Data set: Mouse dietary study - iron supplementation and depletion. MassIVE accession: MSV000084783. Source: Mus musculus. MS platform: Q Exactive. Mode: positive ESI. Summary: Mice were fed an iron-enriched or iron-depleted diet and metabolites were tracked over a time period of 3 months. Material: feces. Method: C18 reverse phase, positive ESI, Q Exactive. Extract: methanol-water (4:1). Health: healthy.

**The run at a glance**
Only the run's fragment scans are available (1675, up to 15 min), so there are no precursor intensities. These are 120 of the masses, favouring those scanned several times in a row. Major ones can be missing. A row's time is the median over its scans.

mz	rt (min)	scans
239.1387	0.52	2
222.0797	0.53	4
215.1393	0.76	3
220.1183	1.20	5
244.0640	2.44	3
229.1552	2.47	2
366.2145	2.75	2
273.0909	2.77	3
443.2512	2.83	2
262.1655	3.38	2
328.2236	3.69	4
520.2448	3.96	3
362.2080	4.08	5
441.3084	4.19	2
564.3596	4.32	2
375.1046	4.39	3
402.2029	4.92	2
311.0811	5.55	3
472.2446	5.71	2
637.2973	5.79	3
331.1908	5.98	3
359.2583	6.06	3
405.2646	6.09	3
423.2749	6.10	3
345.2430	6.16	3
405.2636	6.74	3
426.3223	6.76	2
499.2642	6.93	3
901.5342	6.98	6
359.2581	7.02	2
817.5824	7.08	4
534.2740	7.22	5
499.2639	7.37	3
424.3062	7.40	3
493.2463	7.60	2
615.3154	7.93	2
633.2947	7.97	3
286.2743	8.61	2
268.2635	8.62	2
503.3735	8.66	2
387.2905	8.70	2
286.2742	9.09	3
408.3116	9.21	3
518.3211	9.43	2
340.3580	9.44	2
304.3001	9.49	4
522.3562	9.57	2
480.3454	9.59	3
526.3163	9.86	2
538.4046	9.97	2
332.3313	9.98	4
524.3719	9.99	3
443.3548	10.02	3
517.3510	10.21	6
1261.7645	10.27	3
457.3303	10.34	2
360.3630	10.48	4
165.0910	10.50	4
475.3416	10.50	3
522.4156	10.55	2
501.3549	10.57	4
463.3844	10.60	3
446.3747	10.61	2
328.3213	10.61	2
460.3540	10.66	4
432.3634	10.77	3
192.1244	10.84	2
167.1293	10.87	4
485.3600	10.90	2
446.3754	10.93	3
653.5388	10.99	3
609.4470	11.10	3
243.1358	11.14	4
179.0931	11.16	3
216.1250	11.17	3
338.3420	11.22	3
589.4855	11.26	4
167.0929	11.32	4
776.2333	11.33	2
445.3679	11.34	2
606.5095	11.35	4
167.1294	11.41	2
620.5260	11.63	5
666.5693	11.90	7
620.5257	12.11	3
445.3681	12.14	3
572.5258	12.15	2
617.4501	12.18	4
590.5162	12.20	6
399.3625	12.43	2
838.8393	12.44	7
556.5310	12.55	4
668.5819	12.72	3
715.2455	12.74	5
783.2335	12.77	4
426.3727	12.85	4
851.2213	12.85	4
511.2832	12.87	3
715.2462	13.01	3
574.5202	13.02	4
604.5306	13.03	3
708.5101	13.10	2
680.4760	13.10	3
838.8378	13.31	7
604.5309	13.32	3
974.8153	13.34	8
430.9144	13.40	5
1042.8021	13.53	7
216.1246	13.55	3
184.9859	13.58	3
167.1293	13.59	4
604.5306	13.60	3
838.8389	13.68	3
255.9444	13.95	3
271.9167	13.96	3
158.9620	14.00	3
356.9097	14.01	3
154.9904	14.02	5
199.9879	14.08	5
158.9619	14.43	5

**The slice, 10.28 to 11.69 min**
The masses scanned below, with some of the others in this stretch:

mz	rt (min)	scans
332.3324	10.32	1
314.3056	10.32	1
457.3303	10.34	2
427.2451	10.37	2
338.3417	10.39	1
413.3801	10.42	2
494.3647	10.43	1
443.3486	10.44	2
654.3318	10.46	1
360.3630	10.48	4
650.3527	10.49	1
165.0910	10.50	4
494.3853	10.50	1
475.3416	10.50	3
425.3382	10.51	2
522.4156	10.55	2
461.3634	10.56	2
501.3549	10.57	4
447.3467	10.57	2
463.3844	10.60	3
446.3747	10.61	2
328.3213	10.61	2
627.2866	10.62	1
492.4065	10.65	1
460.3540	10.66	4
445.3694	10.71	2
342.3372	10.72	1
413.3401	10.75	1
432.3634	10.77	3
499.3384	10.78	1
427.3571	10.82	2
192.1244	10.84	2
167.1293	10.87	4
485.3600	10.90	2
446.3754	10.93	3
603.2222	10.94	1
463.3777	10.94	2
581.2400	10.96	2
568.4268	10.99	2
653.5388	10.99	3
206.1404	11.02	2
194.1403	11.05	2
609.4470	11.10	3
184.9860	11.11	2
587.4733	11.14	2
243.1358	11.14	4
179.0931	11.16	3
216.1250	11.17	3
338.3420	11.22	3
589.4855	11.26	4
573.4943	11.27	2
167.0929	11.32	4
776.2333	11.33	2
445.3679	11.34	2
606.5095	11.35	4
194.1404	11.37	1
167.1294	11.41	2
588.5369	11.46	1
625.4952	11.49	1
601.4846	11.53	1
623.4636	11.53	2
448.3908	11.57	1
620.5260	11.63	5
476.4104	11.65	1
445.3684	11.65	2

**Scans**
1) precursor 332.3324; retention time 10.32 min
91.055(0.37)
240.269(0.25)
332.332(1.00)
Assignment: Tentatively Benzyl-dimethyl-tetradecylammonium, CCCCCCCCCCCCCC[N+](C)(C)Cc1ccccc1 or a related isomer (C23H42N, [M]+). (p = 0.62). Likely class: Benzene and substituted derivatives.
Assigned peaks:
- m/z 91.055 C7H7+
- m/z 240.269 C16H34N+ (C7H8 lost)
- m/z 332.332 precursor

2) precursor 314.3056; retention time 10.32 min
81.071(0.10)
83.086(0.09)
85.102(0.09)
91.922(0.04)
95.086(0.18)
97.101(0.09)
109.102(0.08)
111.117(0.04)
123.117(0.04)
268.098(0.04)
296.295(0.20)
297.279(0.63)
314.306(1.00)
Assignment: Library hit: Heptadecanoyl Ethanolamide; C19H39NO2; [M+H]+; C(CCCCCCCCCCCCC)CCC(=O)NCCO. The spectrum does not place double bonds or branches. Class: Organonitrogen compounds.
Assigned peaks:
- m/z 81.071 C6H9+
- m/z 83.086 C6H11+
- m/z 85.102 C6H13+
- m/z 95.086 C7H11+
- m/z 97.101 C7H13+
- m/z 109.102 C8H13+
- m/z 111.117 C8H15+
- m/z 123.117 C9H15+
- m/z 296.295 C19H38NO+ (H2O lost)
- m/z 297.279 C19H37O2+ (NH3 lost)
- m/z 314.306 precursor

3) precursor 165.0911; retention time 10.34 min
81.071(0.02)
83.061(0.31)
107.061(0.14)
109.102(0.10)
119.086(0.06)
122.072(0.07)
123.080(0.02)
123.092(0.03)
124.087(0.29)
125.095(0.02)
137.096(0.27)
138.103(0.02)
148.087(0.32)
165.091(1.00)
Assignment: The ion is C10H13O2+. Possibly formed in the source.

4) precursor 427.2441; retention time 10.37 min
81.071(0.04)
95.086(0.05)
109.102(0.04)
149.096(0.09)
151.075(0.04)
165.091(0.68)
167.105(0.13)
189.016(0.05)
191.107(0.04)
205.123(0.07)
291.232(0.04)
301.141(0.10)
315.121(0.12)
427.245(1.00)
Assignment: Ion C24H36NaO5+, likely [M+Na]+ of C24H36O5; structure open. A better scan would help confirm this. (p = 0.85).
Assigned peaks:
- m/z 81.071 C6H9+
- m/z 95.086 C7H11+
- m/z 109.102 C8H13+
- m/z 149.096 C10H13O+
- m/z 151.075 C9H11O2+
- m/z 165.091 C10H13O2+
- m/z 167.105 C8H16NaO2+
- m/z 189.016 C8H6NaO4+
- m/z 191.107 C12H15O2+
- m/z 205.123 C13H17O2+
- m/z 291.232 C19H31O2+
- m/z 301.141 C16H22NaO4+
- m/z 315.121 C16H20NaO5+
- m/z 427.245 precursor
Ranked candidates for C24H36O5 [M+Na]+:
- CCCCC(CC)COC(=O)c1ccccc1C(=O)OCC(CC)CCC(C)=O (in silico) 0.07
- 2-O-octanoyl 1-O-octyl benzene-1,2-dicarboxylate, CCCCCCCCOC(=O)c1ccccc1C(=O)OC(=O)CCCCCCC 0.04
- not listed 0.89

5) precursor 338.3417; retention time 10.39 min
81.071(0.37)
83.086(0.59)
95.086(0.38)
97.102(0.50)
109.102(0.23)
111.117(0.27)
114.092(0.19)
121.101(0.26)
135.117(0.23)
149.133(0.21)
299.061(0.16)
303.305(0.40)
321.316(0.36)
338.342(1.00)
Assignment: Ion C22H44NO+, likely [M+H]+ of C22H43NO; structure open. (p = 0.97). Likely class: Fatty Acyls.
Assigned peaks:
- m/z 81.071 C6H9+
- m/z 83.086 C6H11+
- m/z 95.086 C7H11+
- m/z 97.102 C7H13+
- m/z 109.102 C8H13+
- m/z 111.117 C8H15+
- m/z 114.092 C6H12NO+
- m/z 121.101 C9H13+
- m/z 135.117 C10H15+
- m/z 149.133 C11H17+
- m/z 303.305 C22H39+ (H2O + NH3 lost)
- m/z 321.316 C22H41O+ (NH3 lost)
- m/z 338.342 precursor

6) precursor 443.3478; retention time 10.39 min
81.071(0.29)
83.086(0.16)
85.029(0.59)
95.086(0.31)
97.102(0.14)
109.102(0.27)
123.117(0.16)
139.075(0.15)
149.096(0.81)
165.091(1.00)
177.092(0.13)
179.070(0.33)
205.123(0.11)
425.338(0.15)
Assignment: Ion C24H47N2O5+; neutral C24H46N2O5, RDBE 3; structure open.
Assigned peaks:
- m/z 81.071 C6H9+
- m/z 83.086 C6H11+
- m/z 85.029 C4H5O2+
- m/z 95.086 C7H11+
- m/z 97.102 C7H13+
- m/z 109.102 C8H13+
- m/z 123.117 C9H15+
- m/z 139.075 C8H11O2+
- m/z 149.096 C10H13O+
- m/z 165.091 C10H13O2+
- m/z 177.092 C11H13O2+
- m/z 179.070 C10H11O3+
- m/z 205.123 C13H17O2+
- m/z 425.338 C24H45N2O4+ (H2O lost)

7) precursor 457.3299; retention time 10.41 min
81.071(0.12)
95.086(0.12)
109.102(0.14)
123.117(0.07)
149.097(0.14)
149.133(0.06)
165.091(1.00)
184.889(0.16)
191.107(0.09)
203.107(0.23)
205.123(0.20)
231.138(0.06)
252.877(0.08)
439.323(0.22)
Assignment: Ion formula probably C29H45O4+. (p = 0.82). Likely class: Prenol lipids.
Assigned peaks:
- m/z 81.071 C6H9+
- m/z 95.086 C7H11+
- m/z 109.102 C8H13+
- m/z 123.117 C9H15+
- m/z 149.097 C10H13O+
- m/z 149.133 C11H17+
- m/z 165.091 C10H13O2+
- m/z 191.107 C12H15O2+
- m/z 203.107 C13H15O2+
- m/z 205.123 C13H17O2+
- m/z 231.138 C15H19O2+
- m/z 439.323 C29H43O3+ (H2O lost)
Ranked candidates for C29H44O4 [M+H]+:
- CC(=CCCC(C)=CCCC1(C)CCc2c(C)c(O)c(C)c(C)c2O1)CCC=C(CO)CO 0.27
- CC(=CCCC1(C)CCc2c(C)c(O)c(C)c(C)c2O1)CCC=C(C)CCCC(C)C(=O)O (in silico) 0.07
- not listed 0.66

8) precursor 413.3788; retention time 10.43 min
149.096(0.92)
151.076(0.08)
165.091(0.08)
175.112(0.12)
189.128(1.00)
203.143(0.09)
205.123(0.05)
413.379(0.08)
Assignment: Tentatively alpha-Tocopherol, Cc1c(C)c2c(c(C)c1O)CCC(C)(CCCC(C)CCCC(C)CCCC(C)C)O2 or a related isomer (C29H50O2, [M+H-H2O]+). (p = 0.61). Likely class: Prenol lipids.
Assigned peaks:
- m/z 149.096 C10H13O+
- m/z 175.112 C12H15O+
- m/z 189.128 C13H17O+
- m/z 203.143 C14H19O+
- m/z 413.379 precursor

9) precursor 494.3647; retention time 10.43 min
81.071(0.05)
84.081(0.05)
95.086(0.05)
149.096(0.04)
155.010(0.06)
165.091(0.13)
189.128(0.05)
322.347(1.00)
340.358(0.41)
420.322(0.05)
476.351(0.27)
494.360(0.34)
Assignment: Tentative formulas, best first: C32H48NO3+, score 0.88. If C32H48NO3+: fragments: 189.128 C13H17O+, 165.091 C10H13O2+, 149.096 C10H13O+, 95.086 C7H11+, 84.081 C5H10N+, 81.071 C6H9+.

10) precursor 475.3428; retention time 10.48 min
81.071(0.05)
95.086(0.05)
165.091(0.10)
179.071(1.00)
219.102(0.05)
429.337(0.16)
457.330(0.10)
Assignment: The ion is C29H47O5+. A better scan would help confirm this. (p = 0.94).
Assigned peaks:
- m/z 81.071 C6H9+
- m/z 95.086 C7H11+
- m/z 165.091 C10H13O2+
- m/z 179.071 C10H11O3+
- m/z 219.102 C13H15O3+
- m/z 429.337 C28H45O3+ (CH2O2 lost)
- m/z 457.330 C29H45O4+ (H2O lost)

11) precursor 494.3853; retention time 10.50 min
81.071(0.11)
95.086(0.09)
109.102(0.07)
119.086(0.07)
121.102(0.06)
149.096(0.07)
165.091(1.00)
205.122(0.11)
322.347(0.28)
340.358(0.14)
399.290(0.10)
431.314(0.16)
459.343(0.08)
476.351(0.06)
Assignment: Ion formula probably C29H52NO5+. (p = 0.76).
Assigned peaks:
- m/z 81.071 C6H9+
- m/z 95.086 C7H11+
- m/z 109.102 C8H13+
- m/z 119.086 C9H11+
- m/z 121.102 C9H13+
- m/z 149.096 C10H13O+
- m/z 165.091 C10H13O2+
- m/z 205.122 C13H17O2+
- m/z 322.347 C22H44N+
- m/z 340.358 C22H46NO+
- m/z 399.290 C26H39O3+

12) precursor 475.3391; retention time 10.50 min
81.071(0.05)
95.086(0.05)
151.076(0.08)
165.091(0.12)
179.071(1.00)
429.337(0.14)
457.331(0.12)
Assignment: Losses from the precursor: H2O to 457.331. Low-mass fragments fit 95.086 C7H11+, 81.071 C6H9+. Tentative formulas, best first: C27H48NaO5+, score 0.19.

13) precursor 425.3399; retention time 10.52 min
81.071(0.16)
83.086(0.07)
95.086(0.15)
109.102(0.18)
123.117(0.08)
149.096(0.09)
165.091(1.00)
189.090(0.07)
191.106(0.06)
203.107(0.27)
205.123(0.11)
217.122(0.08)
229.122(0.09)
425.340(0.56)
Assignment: Ion formula probably C29H45O2+. A better scan would help confirm this. (p = 0.69).
Assigned peaks:
- m/z 81.071 C6H9+
- m/z 83.086 C6H11+
- m/z 95.086 C7H11+
- m/z 109.102 C8H13+
- m/z 123.117 C9H15+
- m/z 149.096 C10H13O+
- m/z 165.091 C10H13O2+
- m/z 191.106 C12H15O2+
- m/z 203.107 C13H15O2+
- m/z 205.123 C13H17O2+
- m/z 217.122 C14H17O2+
- m/z 229.122 C15H17O2+
- m/z 425.340 precursor
Ranked candidates:
- alpha-Tocotrienol, CC(C)=CCCC(C)=CCCC(C)=CCCC1(C)CCc2c(C)c(O)c(C)c(C)c2O1 as [M+H]+ 0.31
- C=C(CCC=C(C)CCC=C(C)CCC=C(C)C)CCc1c(C)c(O)c(C)c(C)c1O as [M+H]+ 0.05
- CC(C)=CCCC(C)=CCCC(C)=CCCC(C)(O)CCc1c(C)c(O)c(C)c(C)c1O as [M+H-H2O]+ 0.03
- C=CC(=C(C)CCC=C(C)CCCC(C)C)C1(C)CCc2c(C)c(O)c(C)c(C)c2O1 as [M+H]+ 0.03
- CC(C)=CCCC(C)=CCCC(C)=CCCC(C)(O)CCc1c(C)c(C)c(O)c(O)c1C as [M+H-H2O]+ 0.03
- not listed 0.55

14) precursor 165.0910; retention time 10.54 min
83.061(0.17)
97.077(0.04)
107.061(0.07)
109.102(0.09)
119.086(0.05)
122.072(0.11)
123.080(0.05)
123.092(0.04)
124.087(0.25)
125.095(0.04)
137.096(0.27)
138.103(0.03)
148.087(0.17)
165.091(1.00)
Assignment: The ion is C10H13O2+. A better scan would help confirm this.

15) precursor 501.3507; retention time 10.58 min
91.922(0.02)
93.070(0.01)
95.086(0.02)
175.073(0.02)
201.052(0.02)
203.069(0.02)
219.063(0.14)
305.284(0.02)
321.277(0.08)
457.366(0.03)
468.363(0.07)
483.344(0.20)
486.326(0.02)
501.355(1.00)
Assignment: Low-mass fragments fit 95.086 C7H11+, 93.070 C7H9+.

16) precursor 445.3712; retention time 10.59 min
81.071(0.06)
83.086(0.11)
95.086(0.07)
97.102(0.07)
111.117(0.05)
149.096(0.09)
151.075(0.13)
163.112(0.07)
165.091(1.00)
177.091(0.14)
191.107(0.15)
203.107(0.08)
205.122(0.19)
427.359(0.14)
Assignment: Tentative formulas, best first: C26H53O3S+, score 0.71. If right, neutral C26H52O3S, [M+H]+. If C26H53O3S+: fragments: 163.112 C11H15O+, 149.096 C10H13O+, 111.117 C8H15+, 97.102 C7H13+, 95.086 C7H11+, 83.086 C6H11+, 81.071 C6H9+.

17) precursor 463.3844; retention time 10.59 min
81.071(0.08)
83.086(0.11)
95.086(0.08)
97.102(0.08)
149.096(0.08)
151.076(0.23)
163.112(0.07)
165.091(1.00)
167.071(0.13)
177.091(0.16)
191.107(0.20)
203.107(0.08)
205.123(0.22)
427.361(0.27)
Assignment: Low-mass fragments fit 163.112 C11H15O+, 149.096 C10H13O+, 97.102 C7H13+, 95.086 C7H11+, 83.086 C6H11+, 81.071 C6H9+.

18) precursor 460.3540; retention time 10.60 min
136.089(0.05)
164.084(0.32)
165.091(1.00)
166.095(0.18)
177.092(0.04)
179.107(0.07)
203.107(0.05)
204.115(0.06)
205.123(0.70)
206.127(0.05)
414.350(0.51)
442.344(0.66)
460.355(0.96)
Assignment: Losses from the precursor: H2O to 442.344, CH2O2 to 414.350. Tentative formulas, best first: C27H46N3O3+, score 0.80; C25H51NO4P+, score 0.19. If right, neutral C27H45N3O3, [M+H]+. If C27H46N3O3+: fragment formulas: 442.344 C27H44N3O2+, 414.350 C26H44N3O+, 205.123 C13H17O2+, 203.107 C13H15O2+, 179.107 C11H15O2+, 177.092 C11H13O2+, 165.091 C10H13O2+.

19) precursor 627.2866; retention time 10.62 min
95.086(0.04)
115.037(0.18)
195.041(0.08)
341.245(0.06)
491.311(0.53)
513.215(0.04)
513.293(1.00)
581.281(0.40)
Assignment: Losses from the precursor: CH2O2 to 581.281. Tentative formulas, best first: C28H43N4O12+, score 0.28.

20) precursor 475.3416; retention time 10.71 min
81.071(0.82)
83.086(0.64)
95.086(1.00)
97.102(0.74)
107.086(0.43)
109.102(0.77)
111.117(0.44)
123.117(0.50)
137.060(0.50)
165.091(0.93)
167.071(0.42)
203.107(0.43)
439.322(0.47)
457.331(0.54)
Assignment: Ion formula probably C29H47O5+. (p = 0.84).
Assigned peaks:
- m/z 81.071 C6H9+
- m/z 83.086 C6H11+
- m/z 95.086 C7H11+
- m/z 97.102 C7H13+
- m/z 107.086 C8H11+
- m/z 109.102 C8H13+
- m/z 111.117 C8H15+
- m/z 123.117 C9H15+
- m/z 137.060 C8H9O2+
- m/z 165.091 C10H13O2+
- m/z 167.071 C9H11O3+
- m/z 203.107 C13H15O2+
- m/z 439.322 C29H43O3+ (2 H2O lost)
- m/z 457.331 C29H45O4+ (H2O lost)

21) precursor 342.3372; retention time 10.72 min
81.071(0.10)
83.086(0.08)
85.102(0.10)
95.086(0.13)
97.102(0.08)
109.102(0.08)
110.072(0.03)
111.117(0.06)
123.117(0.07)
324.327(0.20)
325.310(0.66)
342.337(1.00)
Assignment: Tentatively NAE 19:0, CCCCCCCCCCCCCCCCCCC(=O)NCCO or a related isomer (C21H43NO2, [M+H]+). (p = 0.54). Likely class: Organonitrogen compounds.
Assigned peaks:
- m/z 81.071 C6H9+
- m/z 83.086 C6H11+
- m/z 85.102 C6H13+
- m/z 95.086 C7H11+
- m/z 97.102 C7H13+
- m/z 109.102 C8H13+
- m/z 111.117 C8H15+
- m/z 123.117 C9H15+
- m/z 324.327 C21H42NO+ (H2O lost)
- m/z 325.310 C21H41O2+ (NH3 lost)
- m/z 342.337 precursor

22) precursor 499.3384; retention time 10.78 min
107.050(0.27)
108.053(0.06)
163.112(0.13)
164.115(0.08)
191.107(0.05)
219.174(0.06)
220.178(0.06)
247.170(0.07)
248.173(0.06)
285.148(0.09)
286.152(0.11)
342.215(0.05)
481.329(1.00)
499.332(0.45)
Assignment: Best formula C26H46N2O7 as [M+H]+; not identified further.
Assigned peaks:
- m/z 107.050 C7H7O+
- m/z 163.112 C11H15O+
- m/z 191.107 C12H15O2+
- m/z 219.174 C15H23O+
- m/z 247.170 C16H23O2+
- m/z 286.152 C13H22N2O5+•
- m/z 481.329 C26H45N2O6+ (H2O lost)

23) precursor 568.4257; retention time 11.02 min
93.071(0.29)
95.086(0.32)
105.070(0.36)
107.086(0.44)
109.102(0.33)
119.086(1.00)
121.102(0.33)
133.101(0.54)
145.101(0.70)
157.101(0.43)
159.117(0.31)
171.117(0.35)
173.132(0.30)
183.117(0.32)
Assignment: Low-mass fragments fit 173.132 C13H17+, 171.117 C13H15+, 159.117 C12H15+, 157.101 C12H13+, 145.101 C11H13+, 133.101 C10H13+, 121.102 C9H13+, 119.086 C9H11+, 109.102 C8H13+, 107.086 C8H11+, 105.070 C8H9+, 95.086 C7H11+, 93.071 C7H9+. Tentative formulas, best first: C38H54N3O+, score 0.11.

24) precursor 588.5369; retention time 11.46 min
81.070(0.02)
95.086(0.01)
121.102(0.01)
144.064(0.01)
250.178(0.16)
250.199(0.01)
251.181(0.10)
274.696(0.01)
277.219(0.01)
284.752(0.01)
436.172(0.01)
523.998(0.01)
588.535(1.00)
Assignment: Low-mass fragments fit 121.102 C9H13+, 95.086 C7H11+, 81.070 C6H9+.

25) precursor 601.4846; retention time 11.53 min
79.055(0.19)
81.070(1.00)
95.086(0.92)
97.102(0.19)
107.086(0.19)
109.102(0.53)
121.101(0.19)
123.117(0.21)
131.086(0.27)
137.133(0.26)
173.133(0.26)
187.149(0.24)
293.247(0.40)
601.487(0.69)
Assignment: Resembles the [M+H]+ spectrum of DG 36:6 (m/z 613.4827); the precursor differs by -C. Formula C38H64O5, [M+H]+. The formula is firmer than the structure.
Assigned peaks:
- m/z 79.055 C6H7+
- m/z 81.070 C6H9+
- m/z 95.086 C7H11+
- m/z 97.102 C7H13+
- m/z 107.086 C8H11+
- m/z 109.102 C8H13+
- m/z 121.101 C9H13+
- m/z 123.117 C9H15+
- m/z 131.086 C10H11+
- m/z 137.133 C10H17+
- m/z 173.133 C13H17+
- m/z 187.149 C14H19+
- m/z 601.487 precursor

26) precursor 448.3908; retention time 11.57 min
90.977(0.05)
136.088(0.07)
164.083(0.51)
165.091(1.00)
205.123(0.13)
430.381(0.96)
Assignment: Ion C27H50N3O2+; neutral C27H49N3O2, RDBE 5; structure open.
Assigned peaks:
- m/z 164.083 C10H12O2+•
- m/z 165.091 C10H13O2+
- m/z 205.123 C13H17O2+
- m/z 430.381 C27H48N3O+ (H2O lost)

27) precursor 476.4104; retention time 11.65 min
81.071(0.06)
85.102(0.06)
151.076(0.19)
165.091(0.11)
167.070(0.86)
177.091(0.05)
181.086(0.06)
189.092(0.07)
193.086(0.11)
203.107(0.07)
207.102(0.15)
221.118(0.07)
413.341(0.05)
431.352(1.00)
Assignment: Formula only (level 4): C30H53NO3, [M+H]+.
Assigned peaks:
- m/z 81.071 C6H9+
- m/z 85.102 C6H13+
- m/z 151.076 C9H11O2+
- m/z 165.091 C10H13O2+
- m/z 167.070 C9H11O3+
- m/z 177.091 C11H13O2+
- m/z 181.086 C10H13O3+
- m/z 189.092 C12H13O2+
- m/z 193.086 C11H13O3+
- m/z 203.107 C13H15O2+
- m/z 207.102 C12H15O3+
- m/z 221.118 C13H17O3+
- m/z 413.341 C28H45O2+
- m/z 431.352 C28H47O3+ (C2H7N lost)

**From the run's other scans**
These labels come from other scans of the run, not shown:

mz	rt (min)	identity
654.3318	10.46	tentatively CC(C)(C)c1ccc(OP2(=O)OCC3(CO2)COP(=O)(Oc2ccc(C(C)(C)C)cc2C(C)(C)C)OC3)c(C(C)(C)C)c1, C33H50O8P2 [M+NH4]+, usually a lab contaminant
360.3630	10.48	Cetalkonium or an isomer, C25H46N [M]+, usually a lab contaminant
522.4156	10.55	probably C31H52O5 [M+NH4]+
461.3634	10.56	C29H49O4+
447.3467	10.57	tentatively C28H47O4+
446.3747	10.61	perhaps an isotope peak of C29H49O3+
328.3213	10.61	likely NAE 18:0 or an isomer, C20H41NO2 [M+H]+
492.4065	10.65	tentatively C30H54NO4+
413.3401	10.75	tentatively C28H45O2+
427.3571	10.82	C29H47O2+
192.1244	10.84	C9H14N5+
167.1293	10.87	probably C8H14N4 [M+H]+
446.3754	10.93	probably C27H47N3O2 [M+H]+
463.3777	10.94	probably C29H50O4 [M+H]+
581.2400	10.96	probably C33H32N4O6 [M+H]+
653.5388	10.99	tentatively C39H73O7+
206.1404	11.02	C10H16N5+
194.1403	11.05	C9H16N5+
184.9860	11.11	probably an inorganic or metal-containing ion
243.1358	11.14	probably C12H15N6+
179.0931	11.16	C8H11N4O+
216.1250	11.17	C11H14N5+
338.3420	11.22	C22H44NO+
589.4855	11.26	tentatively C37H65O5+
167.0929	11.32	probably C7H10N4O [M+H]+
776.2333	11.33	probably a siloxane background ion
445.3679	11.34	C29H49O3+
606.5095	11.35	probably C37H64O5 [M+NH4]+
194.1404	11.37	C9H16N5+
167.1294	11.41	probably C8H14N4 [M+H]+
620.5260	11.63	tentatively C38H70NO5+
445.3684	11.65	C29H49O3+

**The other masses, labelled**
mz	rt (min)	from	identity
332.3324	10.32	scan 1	tentatively Benzyl-dimethyl-tetradecylammonium or an isomer, C23H42N [M]+, usually a lab contaminant
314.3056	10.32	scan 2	putatively Heptadecanoyl Ethanolamide or an isomer, C19H39NO2 [M+H]+
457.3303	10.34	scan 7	tentatively C29H45O4+
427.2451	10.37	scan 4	probably C24H36O5 [M+Na]+
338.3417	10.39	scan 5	probably C22H43NO [M+H]+
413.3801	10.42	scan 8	tentatively alpha-Tocopherol or an isomer, C29H50O2 [M+H-H2O]+
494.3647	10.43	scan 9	unlabelled
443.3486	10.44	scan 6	C24H47N2O5+
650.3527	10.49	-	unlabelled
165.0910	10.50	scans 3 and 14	probably C10H13O2+
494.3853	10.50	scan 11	tentatively C29H52NO5+
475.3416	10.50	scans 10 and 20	probably C29H47O5+
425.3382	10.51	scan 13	tentatively C29H45O2+
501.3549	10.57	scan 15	unlabelled
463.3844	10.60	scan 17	unlabelled
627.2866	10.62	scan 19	unlabelled
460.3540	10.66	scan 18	unlabelled
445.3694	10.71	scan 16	unlabelled
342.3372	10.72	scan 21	tentatively NAE 19:0 or an isomer, C21H43NO2 [M+H]+
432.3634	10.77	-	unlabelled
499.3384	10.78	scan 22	probably C26H46N2O7 [M+H]+
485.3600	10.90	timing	probably [M+Na]+ of the molecule that gives 463.3777 (C29H50O4)
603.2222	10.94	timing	probably [M+Na]+ of the molecule that gives 581.2400 (C33H32N4O6)
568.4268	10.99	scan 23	unlabelled
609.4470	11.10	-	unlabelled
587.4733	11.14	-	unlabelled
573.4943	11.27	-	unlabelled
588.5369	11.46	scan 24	unlabelled
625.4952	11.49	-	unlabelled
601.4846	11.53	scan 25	probably C38H64O5 [M+H]+
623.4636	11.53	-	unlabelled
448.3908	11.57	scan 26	C27H50N3O2+
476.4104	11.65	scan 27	probably C30H53NO3 [M+H]+

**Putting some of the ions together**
- At 10.94 min, 2 masses probably come from one molecule, C29H50O4: 463.3777 [M+H]+ and 485.3600 [M+Na]+.
- At 10.96 min, 2 masses probably come from one molecule, C33H32N4O6: 581.2400 [M+H]+ and 603.2222 [M+Na]+.